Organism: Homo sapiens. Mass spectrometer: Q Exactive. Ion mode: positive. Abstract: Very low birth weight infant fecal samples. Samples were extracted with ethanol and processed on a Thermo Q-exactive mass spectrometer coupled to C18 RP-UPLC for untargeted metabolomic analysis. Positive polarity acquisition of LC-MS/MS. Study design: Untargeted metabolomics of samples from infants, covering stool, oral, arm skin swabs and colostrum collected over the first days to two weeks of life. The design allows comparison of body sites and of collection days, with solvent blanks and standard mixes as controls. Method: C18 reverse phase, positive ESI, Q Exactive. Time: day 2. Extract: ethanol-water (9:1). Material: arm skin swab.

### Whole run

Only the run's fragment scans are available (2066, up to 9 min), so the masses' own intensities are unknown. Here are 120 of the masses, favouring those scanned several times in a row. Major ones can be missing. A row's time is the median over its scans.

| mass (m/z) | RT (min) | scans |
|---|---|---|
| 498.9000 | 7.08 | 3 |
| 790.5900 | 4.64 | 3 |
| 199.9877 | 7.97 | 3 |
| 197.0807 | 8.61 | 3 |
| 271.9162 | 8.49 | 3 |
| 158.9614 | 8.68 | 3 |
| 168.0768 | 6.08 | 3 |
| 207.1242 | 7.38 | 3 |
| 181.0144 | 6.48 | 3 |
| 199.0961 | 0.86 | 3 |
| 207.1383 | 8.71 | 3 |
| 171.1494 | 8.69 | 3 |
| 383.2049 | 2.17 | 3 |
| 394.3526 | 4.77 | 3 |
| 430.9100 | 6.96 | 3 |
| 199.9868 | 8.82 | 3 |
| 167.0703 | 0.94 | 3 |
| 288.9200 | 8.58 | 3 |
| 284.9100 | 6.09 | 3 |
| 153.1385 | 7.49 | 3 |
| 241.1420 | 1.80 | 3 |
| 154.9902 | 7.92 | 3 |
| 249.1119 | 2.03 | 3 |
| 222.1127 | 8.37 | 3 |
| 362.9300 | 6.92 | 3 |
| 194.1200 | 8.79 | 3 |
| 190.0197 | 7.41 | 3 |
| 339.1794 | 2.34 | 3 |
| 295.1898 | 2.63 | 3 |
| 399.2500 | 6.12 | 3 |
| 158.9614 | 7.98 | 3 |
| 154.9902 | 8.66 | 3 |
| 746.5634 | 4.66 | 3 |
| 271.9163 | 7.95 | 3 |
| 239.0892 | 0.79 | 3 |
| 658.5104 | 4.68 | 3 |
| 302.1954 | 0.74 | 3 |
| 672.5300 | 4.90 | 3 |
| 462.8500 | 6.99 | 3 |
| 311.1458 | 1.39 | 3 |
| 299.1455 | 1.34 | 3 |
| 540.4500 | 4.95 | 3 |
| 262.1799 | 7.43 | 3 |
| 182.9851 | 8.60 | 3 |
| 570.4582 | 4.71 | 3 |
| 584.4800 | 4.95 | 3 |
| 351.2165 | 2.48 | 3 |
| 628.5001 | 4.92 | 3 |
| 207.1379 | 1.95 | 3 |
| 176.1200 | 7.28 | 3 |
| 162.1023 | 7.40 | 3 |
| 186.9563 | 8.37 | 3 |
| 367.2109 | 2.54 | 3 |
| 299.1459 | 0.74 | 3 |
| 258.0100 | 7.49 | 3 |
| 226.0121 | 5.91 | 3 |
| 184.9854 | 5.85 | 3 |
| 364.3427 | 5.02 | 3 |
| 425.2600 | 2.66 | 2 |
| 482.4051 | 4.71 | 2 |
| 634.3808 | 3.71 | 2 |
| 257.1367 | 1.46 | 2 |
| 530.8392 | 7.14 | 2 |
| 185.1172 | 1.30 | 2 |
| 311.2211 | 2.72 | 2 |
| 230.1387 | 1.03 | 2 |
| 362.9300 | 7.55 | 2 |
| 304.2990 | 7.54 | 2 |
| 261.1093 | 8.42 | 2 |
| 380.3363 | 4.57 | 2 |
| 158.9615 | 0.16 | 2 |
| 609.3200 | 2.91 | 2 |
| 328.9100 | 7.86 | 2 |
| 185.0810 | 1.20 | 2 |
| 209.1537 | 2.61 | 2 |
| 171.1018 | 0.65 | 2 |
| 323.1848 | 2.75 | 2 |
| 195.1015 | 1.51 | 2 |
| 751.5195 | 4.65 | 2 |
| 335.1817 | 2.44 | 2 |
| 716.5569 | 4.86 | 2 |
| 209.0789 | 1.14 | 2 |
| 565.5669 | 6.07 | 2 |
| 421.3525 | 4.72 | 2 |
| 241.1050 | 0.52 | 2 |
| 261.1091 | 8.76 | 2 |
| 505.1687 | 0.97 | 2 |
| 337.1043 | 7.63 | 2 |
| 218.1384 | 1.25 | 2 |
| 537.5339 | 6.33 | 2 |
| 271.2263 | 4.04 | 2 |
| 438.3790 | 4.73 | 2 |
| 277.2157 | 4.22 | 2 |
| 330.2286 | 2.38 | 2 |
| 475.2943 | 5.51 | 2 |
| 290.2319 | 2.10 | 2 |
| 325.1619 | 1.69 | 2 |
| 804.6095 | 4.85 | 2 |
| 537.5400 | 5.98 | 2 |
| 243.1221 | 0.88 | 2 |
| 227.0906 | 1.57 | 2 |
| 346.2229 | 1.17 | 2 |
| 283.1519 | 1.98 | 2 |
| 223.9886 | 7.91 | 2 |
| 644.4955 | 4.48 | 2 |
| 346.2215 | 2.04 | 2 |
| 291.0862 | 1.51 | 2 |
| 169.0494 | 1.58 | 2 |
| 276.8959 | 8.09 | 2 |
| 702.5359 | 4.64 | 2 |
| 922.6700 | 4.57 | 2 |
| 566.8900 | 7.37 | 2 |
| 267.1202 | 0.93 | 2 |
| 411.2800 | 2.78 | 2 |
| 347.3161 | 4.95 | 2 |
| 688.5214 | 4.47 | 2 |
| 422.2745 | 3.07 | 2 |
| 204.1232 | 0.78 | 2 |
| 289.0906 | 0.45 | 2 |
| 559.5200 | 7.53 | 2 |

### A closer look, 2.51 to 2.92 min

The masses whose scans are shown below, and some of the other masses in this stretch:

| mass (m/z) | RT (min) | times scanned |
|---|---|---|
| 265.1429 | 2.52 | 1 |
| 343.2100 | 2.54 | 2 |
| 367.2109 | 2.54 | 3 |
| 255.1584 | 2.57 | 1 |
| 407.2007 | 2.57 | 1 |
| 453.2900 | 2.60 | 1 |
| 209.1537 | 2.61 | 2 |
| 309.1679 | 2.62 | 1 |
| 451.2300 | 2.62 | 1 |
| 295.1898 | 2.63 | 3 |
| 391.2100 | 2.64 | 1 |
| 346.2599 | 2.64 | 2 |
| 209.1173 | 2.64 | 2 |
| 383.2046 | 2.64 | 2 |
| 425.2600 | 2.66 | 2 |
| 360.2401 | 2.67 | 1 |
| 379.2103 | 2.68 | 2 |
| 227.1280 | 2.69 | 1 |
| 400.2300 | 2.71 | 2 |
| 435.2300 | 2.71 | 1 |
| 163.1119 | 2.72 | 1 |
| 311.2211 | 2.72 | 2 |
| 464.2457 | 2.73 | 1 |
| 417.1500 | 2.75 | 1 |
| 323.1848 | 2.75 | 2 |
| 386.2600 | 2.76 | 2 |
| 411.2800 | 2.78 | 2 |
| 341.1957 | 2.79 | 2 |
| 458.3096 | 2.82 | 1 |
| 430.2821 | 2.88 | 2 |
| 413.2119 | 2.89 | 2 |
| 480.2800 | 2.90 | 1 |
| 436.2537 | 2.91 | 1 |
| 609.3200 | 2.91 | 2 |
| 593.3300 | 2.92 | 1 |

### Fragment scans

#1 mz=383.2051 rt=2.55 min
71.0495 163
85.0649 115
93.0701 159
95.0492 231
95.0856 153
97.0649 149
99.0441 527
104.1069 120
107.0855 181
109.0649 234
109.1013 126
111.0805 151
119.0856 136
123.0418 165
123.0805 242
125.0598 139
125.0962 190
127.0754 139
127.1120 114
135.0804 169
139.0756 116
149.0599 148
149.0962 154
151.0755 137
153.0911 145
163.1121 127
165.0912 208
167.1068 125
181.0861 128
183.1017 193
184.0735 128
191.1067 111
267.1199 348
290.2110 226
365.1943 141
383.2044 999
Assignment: Tentative composition C20H31O7+. Another ion of the same compound would help confirm this.
Peak assignments: 383.2044: C20H31O7+ precursor | 365.1943: C20H29O6+ | 191.1067: C12H15O2+ | 183.1017: C10H15O3+ | 181.0861: C10H13O3+ | 167.1068: C10H15O2+ | 165.0912: C10H13O2+ | 163.1121: C11H15O+ | 153.0911: C9H13O2+ | 151.0755: C9H11O2+ | 149.0962: C10H13O+ | 149.0599: C9H9O2+ | 139.0756: C8H11O2+ | 127.1120: C8H15O+ | 127.0754: C7H11O2+ | 125.0598: C7H9O2+ | 119.0856: C9H11+ | 111.0805: C7H11O+ | 109.1013: C8H13+ | 109.0649: C7H9O+ | 107.0855: C8H11+ | 99.0441: C5H7O2+ | 97.0649: C6H9O+ | 95.0856: C7H11+ | 95.0492: C6H7O+ | 93.0701: C7H9+ | 85.0649: C5H9O+ | 71.0495: C4H7O+

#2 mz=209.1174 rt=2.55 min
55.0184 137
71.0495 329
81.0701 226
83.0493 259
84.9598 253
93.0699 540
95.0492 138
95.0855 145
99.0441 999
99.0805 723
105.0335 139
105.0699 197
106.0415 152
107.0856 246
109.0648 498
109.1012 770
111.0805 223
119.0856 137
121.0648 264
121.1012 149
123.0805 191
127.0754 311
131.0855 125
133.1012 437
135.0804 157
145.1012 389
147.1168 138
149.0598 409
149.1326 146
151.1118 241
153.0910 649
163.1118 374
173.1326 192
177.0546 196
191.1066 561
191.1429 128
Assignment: Ion formula C12H17O3+; adduct and structure open.
Peak assignments: 191.1066: C12H15O2+ | 163.1118: C11H15O+ | 153.0910: C9H13O2+ | 151.1118: C10H15O+ | 149.0598: C9H9O2+ | 147.1168: C11H15+ | 145.1012: C11H13+ | 133.1012: C10H13+ | 131.0855: C10H11+ | 127.0754: C7H11O2+ | 121.0648: C8H9O+ | 119.0856: C9H11+ | 111.0805: C7H11O+ | 109.1012: C8H13+ | 109.0648: C7H9O+ | 107.0856: C8H11+ | 106.0415: C7H6O+• | 105.0699: C8H9+ | 105.0335: C7H5O+ | 99.0805: C6H11O+ | 99.0441: C5H7O2+ | 95.0855: C7H11+ | 95.0492: C6H7O+ | 93.0699: C7H9+ | 83.0493: C5H7O+ | 81.0701: C6H9+ | 71.0495: C4H7O+ | 55.0184: C3H3O+

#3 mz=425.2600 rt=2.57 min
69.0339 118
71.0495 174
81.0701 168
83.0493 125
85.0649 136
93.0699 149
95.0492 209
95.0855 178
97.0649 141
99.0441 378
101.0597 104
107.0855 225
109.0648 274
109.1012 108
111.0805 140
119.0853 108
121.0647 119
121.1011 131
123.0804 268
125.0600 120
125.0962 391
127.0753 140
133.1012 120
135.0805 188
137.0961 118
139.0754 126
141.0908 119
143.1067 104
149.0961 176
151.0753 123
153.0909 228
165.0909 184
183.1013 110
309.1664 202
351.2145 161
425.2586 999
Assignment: Fragments with one fitting formula: 133.1012 C10H13+, 119.0853 C9H11+, 109.1012 C8H13+, 107.0855 C8H11+, 95.0855 C7H11+, 93.0699 C7H9+, 81.0701 C6H9+, 71.0495 C4H7O+, 69.0339 C4H5O+.

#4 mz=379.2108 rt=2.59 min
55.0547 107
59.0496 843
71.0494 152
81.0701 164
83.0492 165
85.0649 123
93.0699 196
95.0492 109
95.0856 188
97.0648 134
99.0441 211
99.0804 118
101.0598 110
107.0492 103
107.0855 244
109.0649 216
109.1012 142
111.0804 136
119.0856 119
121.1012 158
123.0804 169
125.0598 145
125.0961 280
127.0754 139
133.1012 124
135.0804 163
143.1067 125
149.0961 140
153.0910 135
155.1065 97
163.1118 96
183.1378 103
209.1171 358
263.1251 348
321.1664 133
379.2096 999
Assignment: Tentative composition C19H32NaO6+. Another ion of the same compound would help confirm this.
Peak assignments: 379.2096: C19H32NaO6+ precursor | 321.1664: C16H26NaO5+ | 263.1251: C13H20NaO4+ | 209.1171: C12H17O3+ | 183.1378: C11H19O2+ | 163.1118: C11H15O+ | 155.1065: C9H15O2+ | 153.0910: C9H13O2+ | 149.0961: C10H13O+ | 143.1067: C8H15O2+ | 133.1012: C10H13+ | 127.0754: C7H11O2+ | 125.0598: C7H9O2+ | 119.0856: C9H11+ | 111.0804: C7H11O+ | 109.1012: C8H13+ | 109.0649: C7H9O+ | 107.0855: C8H11+ | 107.0492: C7H7O+ | 101.0598: C5H9O2+ | 99.0804: C6H11O+ | 99.0441: C5H7O2+ | 97.0648: C6H9O+ | 95.0856: C7H11+ | 95.0492: C6H7O+ | 93.0699: C7H9+ | 85.0649: C5H9O+ | 83.0492: C5H7O+ | 81.0701: C6H9+ | 71.0494: C4H7O+ | 59.0496: C3H7O+ | 55.0547: C4H7+

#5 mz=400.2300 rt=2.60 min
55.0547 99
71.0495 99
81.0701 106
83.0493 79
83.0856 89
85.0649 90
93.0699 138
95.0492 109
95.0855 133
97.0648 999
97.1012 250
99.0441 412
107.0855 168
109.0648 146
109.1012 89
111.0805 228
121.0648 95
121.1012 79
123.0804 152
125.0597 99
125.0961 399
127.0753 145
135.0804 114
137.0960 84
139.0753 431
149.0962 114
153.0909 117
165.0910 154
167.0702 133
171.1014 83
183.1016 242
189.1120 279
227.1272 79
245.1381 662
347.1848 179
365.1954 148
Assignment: Tentative composition C20H34NO7+. A better scan would help confirm this.
Peak assignments: 365.1954: C20H29O6+ | 347.1848: C20H27O5+ | 245.1381: C12H21O5+ | 227.1272: C12H19O4+ | 189.1120: C9H17O4+ | 183.1016: C10H15O3+ | 171.1014: C9H15O3+ | 167.0702: C9H11O3+ | 165.0910: C10H13O2+ | 153.0909: C9H13O2+ | 149.0962: C10H13O+ | 139.0753: C8H11O2+ | 137.0960: C9H13O+ | 127.0753: C7H11O2+ | 125.0597: C7H9O2+ | 121.0648: C8H9O+ | 111.0805: C7H11O+ | 109.1012: C8H13+ | 109.0648: C7H9O+ | 107.0855: C8H11+ | 99.0441: C5H7O2+ | 97.1012: C7H13+ | 97.0648: C6H9O+ | 95.0855: C7H11+ | 95.0492: C6H7O+ | 93.0699: C7H9+ | 85.0649: C5H9O+ | 83.0856: C6H11+ | 83.0493: C5H7O+ | 81.0701: C6H9+ | 71.0495: C4H7O+ | 55.0547: C4H7+

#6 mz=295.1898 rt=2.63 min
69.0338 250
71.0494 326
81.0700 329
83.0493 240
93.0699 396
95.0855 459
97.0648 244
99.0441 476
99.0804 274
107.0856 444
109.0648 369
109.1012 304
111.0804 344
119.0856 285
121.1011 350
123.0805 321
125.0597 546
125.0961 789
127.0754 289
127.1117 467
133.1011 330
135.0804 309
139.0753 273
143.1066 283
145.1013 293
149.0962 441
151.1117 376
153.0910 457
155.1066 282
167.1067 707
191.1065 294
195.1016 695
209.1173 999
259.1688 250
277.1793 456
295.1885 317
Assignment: Ion formula C17H27O4+; adduct and structure open.
Peak assignments: 295.1885: C17H27O4+ precursor | 277.1793: C17H25O3+ | 259.1688: C17H23O2+ | 209.1173: C12H17O3+ | 195.1016: C11H15O3+ | 191.1065: C12H15O2+ | 167.1067: C10H15O2+ | 155.1066: C9H15O2+ | 153.0910: C9H13O2+ | 151.1117: C10H15O+ | 149.0962: C10H13O+ | 145.1013: C11H13+ | 143.1066: C8H15O2+ | 139.0753: C8H11O2+ | 133.1011: C10H13+ | 127.1117: C8H15O+ | 127.0754: C7H11O2+ | 125.0597: C7H9O2+ | 119.0856: C9H11+ | 111.0804: C7H11O+ | 109.1012: C8H13+ | 109.0648: C7H9O+ | 107.0856: C8H11+ | 99.0804: C6H11O+ | 99.0441: C5H7O2+ | 97.0648: C6H9O+ | 95.0855: C7H11+ | 93.0699: C7H9+ | 83.0493: C5H7O+ | 81.0700: C6H9+ | 71.0494: C4H7O+ | 69.0338: C4H5O+

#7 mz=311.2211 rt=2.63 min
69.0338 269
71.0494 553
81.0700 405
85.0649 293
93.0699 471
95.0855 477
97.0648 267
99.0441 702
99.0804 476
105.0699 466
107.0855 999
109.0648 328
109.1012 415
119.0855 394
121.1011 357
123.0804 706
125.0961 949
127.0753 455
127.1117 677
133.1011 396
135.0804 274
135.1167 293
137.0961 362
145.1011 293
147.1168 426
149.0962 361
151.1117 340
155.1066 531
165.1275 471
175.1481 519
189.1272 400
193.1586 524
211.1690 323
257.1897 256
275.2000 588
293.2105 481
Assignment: Ion formula C18H31O4+; adduct and structure open.
Peak assignments: 293.2105: C18H29O3+ | 275.2000: C18H27O2+ | 257.1897: C18H25O+ | 211.1690: C13H23O2+ | 193.1586: C13H21O+ | 175.1481: C13H19+ | 165.1275: C11H17O+ | 155.1066: C9H15O2+ | 151.1117: C10H15O+ | 149.0962: C10H13O+ | 147.1168: C11H15+ | 145.1011: C11H13+ | 137.0961: C9H13O+ | 135.1167: C10H15+ | 133.1011: C10H13+ | 127.1117: C8H15O+ | 127.0753: C7H11O2+ | 119.0855: C9H11+ | 109.1012: C8H13+ | 109.0648: C7H9O+ | 107.0855: C8H11+ | 105.0699: C8H9+ | 99.0804: C6H11O+ | 99.0441: C5H7O2+ | 97.0648: C6H9O+ | 95.0855: C7H11+ | 93.0699: C7H9+ | 85.0649: C5H9O+ | 81.0700: C6H9+ | 71.0494: C4H7O+ | 69.0338: C4H5O+

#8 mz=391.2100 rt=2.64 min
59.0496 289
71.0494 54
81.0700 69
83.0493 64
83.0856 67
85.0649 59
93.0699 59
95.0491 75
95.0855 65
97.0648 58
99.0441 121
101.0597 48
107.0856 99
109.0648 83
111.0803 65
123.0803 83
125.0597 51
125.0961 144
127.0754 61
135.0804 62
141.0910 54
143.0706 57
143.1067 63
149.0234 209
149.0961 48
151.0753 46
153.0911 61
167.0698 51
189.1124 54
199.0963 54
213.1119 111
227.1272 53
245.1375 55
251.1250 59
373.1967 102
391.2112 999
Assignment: Likely formula C22H30O6 ([M+H]+, ion C22H31O6+). A better scan would help confirm this.
Peak assignments: 391.2112: C22H31O6+ precursor | 245.1375: C12H21O5+ | 227.1272: C12H19O4+ | 213.1119: C11H17O4+ | 199.0963: C10H15O4+ | 189.1124: C9H17O4+ | 167.0698: C9H11O3+ | 153.0911: C9H13O2+ | 151.0753: C9H11O2+ | 149.0961: C10H13O+ | 149.0234: C8H5O3+ | 143.1067: C8H15O2+ | 143.0706: C7H11O3+ | 141.0910: C8H13O2+ | 127.0754: C7H11O2+ | 125.0597: C7H9O2+ | 111.0803: C7H11O+ | 109.0648: C7H9O+ | 107.0856: C8H11+ | 101.0597: C5H9O2+ | 99.0441: C5H7O2+ | 97.0648: C6H9O+ | 95.0855: C7H11+ | 95.0491: C6H7O+ | 93.0699: C7H9+ | 85.0649: C5H9O+ | 83.0856: C6H11+ | 83.0493: C5H7O+ | 81.0700: C6H9+ | 71.0494: C4H7O+ | 59.0496: C3H7O+

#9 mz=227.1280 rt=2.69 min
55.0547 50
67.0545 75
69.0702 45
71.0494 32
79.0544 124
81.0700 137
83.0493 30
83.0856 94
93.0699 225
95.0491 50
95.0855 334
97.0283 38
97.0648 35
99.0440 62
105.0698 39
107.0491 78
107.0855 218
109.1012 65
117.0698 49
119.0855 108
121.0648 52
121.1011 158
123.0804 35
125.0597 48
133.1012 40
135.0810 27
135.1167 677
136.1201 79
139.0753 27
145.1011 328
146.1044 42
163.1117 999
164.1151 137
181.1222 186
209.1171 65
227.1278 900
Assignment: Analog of Dodecanedioic acid (O=C(O)CCCCCCCCCCC(=O)O); mass difference -4.0313, -H4. 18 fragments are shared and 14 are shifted. Formula C12H18O4, [M+H]+. The link is tentative.
Peak assignments: 227.1278: C12H19O4+ precursor | 209.1171: C12H17O3+ | 181.1222: C11H17O2+ | 163.1117: C11H15O+ | 145.1011: C11H13+ | 135.1167: C10H15+ | 133.1012: C10H13+ | 125.0597: C7H9O2+ | 121.0648: C8H9O+ | 119.0855: C9H11+ | 117.0698: C9H9+ | 109.1012: C8H13+ | 107.0855: C8H11+ | 107.0491: C7H7O+ | 105.0698: C8H9+ | 97.0648: C6H9O+ | 97.0283: C5H5O2+ | 95.0855: C7H11+ | 95.0491: C6H7O+ | 93.0699: C7H9+ | 83.0856: C6H11+ | 83.0493: C5H7O+ | 81.0700: C6H9+ | 79.0544: C6H7+ | 71.0494: C4H7O+ | 69.0702: C5H9+ | 67.0545: C5H7+ | 55.0547: C4H7+

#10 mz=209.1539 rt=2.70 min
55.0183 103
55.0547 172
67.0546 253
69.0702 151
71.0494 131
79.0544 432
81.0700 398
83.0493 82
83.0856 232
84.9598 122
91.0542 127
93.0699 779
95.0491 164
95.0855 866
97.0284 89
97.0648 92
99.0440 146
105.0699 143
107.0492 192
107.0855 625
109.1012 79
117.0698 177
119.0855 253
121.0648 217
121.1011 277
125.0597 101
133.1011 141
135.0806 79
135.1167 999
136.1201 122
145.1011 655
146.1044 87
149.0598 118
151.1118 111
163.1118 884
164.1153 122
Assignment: Ion formula C13H21O2+; adduct and structure open.
Peak assignments: 163.1118: C11H15O+ | 151.1118: C10H15O+ | 145.1011: C11H13+ | 135.1167: C10H15+ | 133.1011: C10H13+ | 125.0597: C7H9O2+ | 121.0648: C8H9O+ | 119.0855: C9H11+ | 109.1012: C8H13+ | 107.0855: C8H11+ | 107.0492: C7H7O+ | 105.0699: C8H9+ | 99.0440: C5H7O2+ | 97.0648: C6H9O+ | 97.0284: C5H5O2+ | 95.0855: C7H11+ | 95.0491: C6H7O+ | 93.0699: C7H9+ | 91.0542: C7H7+ | 83.0856: C6H11+ | 83.0493: C5H7O+ | 81.0700: C6H9+ | 79.0544: C6H7+ | 71.0494: C4H7O+ | 69.0702: C5H9+ | 67.0546: C5H7+ | 55.0547: C4H7+ | 55.0183: C3H3O+

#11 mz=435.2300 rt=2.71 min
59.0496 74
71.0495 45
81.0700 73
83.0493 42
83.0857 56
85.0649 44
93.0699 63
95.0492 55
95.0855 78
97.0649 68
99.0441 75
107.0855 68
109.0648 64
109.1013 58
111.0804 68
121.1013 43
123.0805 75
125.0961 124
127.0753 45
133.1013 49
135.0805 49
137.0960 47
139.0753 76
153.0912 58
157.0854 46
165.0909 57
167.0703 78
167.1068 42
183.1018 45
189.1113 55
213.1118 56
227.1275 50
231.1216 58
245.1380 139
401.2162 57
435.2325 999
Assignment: Tentative composition C26H36KO3+. Another ion of the same compound would help confirm this.
Peak assignments: 435.2325: C26H36KO3+ precursor | 183.1018: C10H15O3+ | 167.1068: C10H15O2+ | 167.0703: C9H11O3+ | 165.0909: C10H13O2+ | 157.0854: C8H13O3+ | 153.0912: C9H13O2+ | 139.0753: C8H11O2+ | 137.0960: C9H13O+ | 133.1013: C10H13+ | 127.0753: C7H11O2+ | 111.0804: C7H11O+ | 109.1013: C8H13+ | 109.0648: C7H9O+ | 107.0855: C8H11+ | 99.0441: C5H7O2+ | 97.0649: C6H9O+ | 95.0855: C7H11+ | 95.0492: C6H7O+ | 93.0699: C7H9+ | 85.0649: C5H9O+ | 83.0857: C6H11+ | 83.0493: C5H7O+ | 81.0700: C6H9+ | 71.0495: C4H7O+ | 59.0496: C3H7O+

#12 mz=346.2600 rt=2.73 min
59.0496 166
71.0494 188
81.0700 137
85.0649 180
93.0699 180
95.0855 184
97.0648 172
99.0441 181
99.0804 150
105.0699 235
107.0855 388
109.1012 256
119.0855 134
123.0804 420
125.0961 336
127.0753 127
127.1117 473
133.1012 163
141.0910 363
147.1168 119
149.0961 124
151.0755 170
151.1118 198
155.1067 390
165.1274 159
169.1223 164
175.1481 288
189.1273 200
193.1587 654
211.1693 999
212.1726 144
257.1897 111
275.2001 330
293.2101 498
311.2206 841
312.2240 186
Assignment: Likely formula C18H32O5 ([M+NH4]+, ion C18H36NO5+).
Peak assignments: 311.2206: C18H31O4+ | 293.2101: C18H29O3+ | 275.2001: C18H27O2+ | 257.1897: C18H25O+ | 211.1693: C13H23O2+ | 189.1273: C13H17O+ | 175.1481: C13H19+ | 169.1223: C10H17O2+ | 165.1274: C11H17O+ | 155.1067: C9H15O2+ | 151.1118: C10H15O+ | 151.0755: C9H11O2+ | 149.0961: C10H13O+ | 147.1168: C11H15+ | 141.0910: C8H13O2+ | 133.1012: C10H13+ | 127.1117: C8H15O+ | 127.0753: C7H11O2+ | 119.0855: C9H11+ | 109.1012: C8H13+ | 107.0855: C8H11+ | 105.0699: C8H9+ | 99.0804: C6H11O+ | 99.0441: C5H7O2+ | 97.0648: C6H9O+ | 95.0855: C7H11+ | 93.0699: C7H9+ | 85.0649: C5H9O+ | 81.0700: C6H9+ | 71.0494: C4H7O+ | 59.0496: C3H7O+

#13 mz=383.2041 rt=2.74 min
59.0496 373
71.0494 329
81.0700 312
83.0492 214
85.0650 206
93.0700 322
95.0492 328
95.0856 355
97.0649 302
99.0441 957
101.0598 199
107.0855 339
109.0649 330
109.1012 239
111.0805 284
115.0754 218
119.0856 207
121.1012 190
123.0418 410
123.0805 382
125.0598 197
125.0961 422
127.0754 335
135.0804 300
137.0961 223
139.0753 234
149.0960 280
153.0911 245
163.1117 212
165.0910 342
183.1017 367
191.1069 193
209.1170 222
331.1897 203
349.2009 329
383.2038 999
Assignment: Ion formula C20H31O7+; adduct and structure open. Another ion of the same compound would help confirm this.
Peak assignments: 383.2038: C20H31O7+ precursor | 209.1170: C12H17O3+ | 191.1069: C12H15O2+ | 183.1017: C10H15O3+ | 165.0910: C10H13O2+ | 163.1117: C11H15O+ | 153.0911: C9H13O2+ | 149.0960: C10H13O+ | 139.0753: C8H11O2+ | 137.0961: C9H13O+ | 127.0754: C7H11O2+ | 125.0598: C7H9O2+ | 119.0856: C9H11+ | 115.0754: C6H11O2+ | 111.0805: C7H11O+ | 109.1012: C8H13+ | 109.0649: C7H9O+ | 107.0855: C8H11+ | 101.0598: C5H9O2+ | 99.0441: C5H7O2+ | 97.0649: C6H9O+ | 95.0856: C7H11+ | 95.0492: C6H7O+ | 93.0700: C7H9+ | 85.0650: C5H9O+ | 83.0492: C5H7O+ | 81.0700: C6H9+ | 71.0494: C4H7O+ | 59.0496: C3H7O+

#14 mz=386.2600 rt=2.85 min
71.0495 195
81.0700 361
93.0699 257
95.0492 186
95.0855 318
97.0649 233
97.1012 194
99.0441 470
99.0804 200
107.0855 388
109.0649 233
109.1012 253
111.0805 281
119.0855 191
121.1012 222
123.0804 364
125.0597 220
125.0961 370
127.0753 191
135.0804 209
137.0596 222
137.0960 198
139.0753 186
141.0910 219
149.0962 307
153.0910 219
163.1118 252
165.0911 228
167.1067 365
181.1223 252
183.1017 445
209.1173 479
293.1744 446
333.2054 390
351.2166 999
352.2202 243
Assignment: Fragments with one fitting formula: 119.0855 C9H11+, 109.1012 C8H13+, 107.0855 C8H11+, 97.1012 C7H13+, 95.0855 C7H11+, 93.0699 C7H9+, 81.0700 C6H9+, 71.0495 C4H7O+.

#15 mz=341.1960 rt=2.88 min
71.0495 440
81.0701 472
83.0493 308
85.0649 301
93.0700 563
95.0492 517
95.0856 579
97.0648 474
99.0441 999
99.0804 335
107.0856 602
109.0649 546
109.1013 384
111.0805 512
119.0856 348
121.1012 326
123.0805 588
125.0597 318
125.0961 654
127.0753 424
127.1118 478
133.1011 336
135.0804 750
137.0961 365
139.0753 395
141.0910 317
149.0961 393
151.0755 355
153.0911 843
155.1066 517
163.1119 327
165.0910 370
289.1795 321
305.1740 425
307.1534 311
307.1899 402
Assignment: Ion formula C18H29O6+; adduct and structure open.
Peak assignments: 307.1534: C17H23O5+ | 305.1740: C18H25O4+ | 165.0910: C10H13O2+ | 163.1119: C11H15O+ | 155.1066: C9H15O2+ | 153.0911: C9H13O2+ | 151.0755: C9H11O2+ | 149.0961: C10H13O+ | 141.0910: C8H13O2+ | 139.0753: C8H11O2+ | 137.0961: C9H13O+ | 133.1011: C10H13+ | 127.1118: C8H15O+ | 127.0753: C7H11O2+ | 125.0597: C7H9O2+ | 119.0856: C9H11+ | 111.0805: C7H11O+ | 109.1013: C8H13+ | 109.0649: C7H9O+ | 107.0856: C8H11+ | 99.0804: C6H11O+ | 99.0441: C5H7O2+ | 97.0648: C6H9O+ | 95.0856: C7H11+ | 95.0492: C6H7O+ | 93.0700: C7H9+ | 85.0649: C5H9O+ | 83.0493: C5H7O+ | 81.0701: C6H9+ | 71.0495: C4H7O+

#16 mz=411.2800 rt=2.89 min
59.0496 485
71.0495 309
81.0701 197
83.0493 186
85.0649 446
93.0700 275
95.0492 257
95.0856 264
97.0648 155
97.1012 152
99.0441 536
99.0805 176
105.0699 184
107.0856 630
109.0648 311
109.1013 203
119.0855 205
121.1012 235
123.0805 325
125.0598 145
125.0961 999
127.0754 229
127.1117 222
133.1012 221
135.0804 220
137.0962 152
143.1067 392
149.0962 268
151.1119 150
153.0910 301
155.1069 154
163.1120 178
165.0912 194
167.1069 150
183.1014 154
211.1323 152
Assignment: Fragments with one fitting formula: 133.1012 C10H13+, 119.0855 C9H11+, 109.1013 C8H13+, 107.0856 C8H11+, 105.0699 C8H9+, 97.1012 C7H13+, 95.0856 C7H11+, 93.0700 C7H9+, 81.0701 C6H9+, 71.0495 C4H7O+, 59.0496 C3H7O+.

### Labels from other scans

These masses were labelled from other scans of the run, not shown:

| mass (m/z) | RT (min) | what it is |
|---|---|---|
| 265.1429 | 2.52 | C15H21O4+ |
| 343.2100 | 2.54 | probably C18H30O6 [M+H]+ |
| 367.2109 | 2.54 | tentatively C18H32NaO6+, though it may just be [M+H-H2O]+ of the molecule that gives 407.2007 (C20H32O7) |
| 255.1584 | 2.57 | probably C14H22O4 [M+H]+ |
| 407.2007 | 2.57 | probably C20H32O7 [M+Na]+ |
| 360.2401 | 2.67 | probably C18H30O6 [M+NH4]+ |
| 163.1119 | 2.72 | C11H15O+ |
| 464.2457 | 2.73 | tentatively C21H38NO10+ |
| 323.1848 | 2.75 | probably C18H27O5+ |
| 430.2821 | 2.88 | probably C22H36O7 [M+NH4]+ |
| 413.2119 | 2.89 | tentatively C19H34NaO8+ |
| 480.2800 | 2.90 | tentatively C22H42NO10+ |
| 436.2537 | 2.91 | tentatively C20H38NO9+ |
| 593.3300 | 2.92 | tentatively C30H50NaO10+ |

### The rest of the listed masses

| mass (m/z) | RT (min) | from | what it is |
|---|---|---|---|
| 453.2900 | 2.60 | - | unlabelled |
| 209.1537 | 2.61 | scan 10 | C13H21O2+ |
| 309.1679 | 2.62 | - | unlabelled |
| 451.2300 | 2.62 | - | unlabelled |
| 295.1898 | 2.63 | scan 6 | C17H27O4+ |
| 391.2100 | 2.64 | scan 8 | probably C22H30O6 [M+H]+ |
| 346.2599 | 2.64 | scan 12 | probably C18H32O5 [M+NH4]+ |
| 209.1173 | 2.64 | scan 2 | C12H17O3+ |
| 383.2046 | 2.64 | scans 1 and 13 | tentatively C20H31O7+ |
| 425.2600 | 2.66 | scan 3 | unlabelled |
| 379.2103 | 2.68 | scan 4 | tentatively C19H32NaO6+ |
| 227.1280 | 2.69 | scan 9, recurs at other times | probably C12H18O4 [M+H]+ (perhaps background, or a peak's tail) |
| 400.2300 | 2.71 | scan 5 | tentatively C20H34NO7+ |
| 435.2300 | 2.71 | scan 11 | tentatively C26H36KO3+ |
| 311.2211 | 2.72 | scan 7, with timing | probably [M+H-H2O]+ of the molecule that gives 346.2599 (C18H32O5) |
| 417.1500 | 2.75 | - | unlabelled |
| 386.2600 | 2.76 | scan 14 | unlabelled |
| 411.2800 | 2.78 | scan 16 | unlabelled |
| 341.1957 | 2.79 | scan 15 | C18H29O6+ |
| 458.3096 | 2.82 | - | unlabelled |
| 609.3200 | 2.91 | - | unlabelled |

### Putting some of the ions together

- At 2.64 min, 2 masses probably come from one molecule, C18H32O5: 346.2599 [M+NH4]+ and 311.2211 [M+H-H2O]+.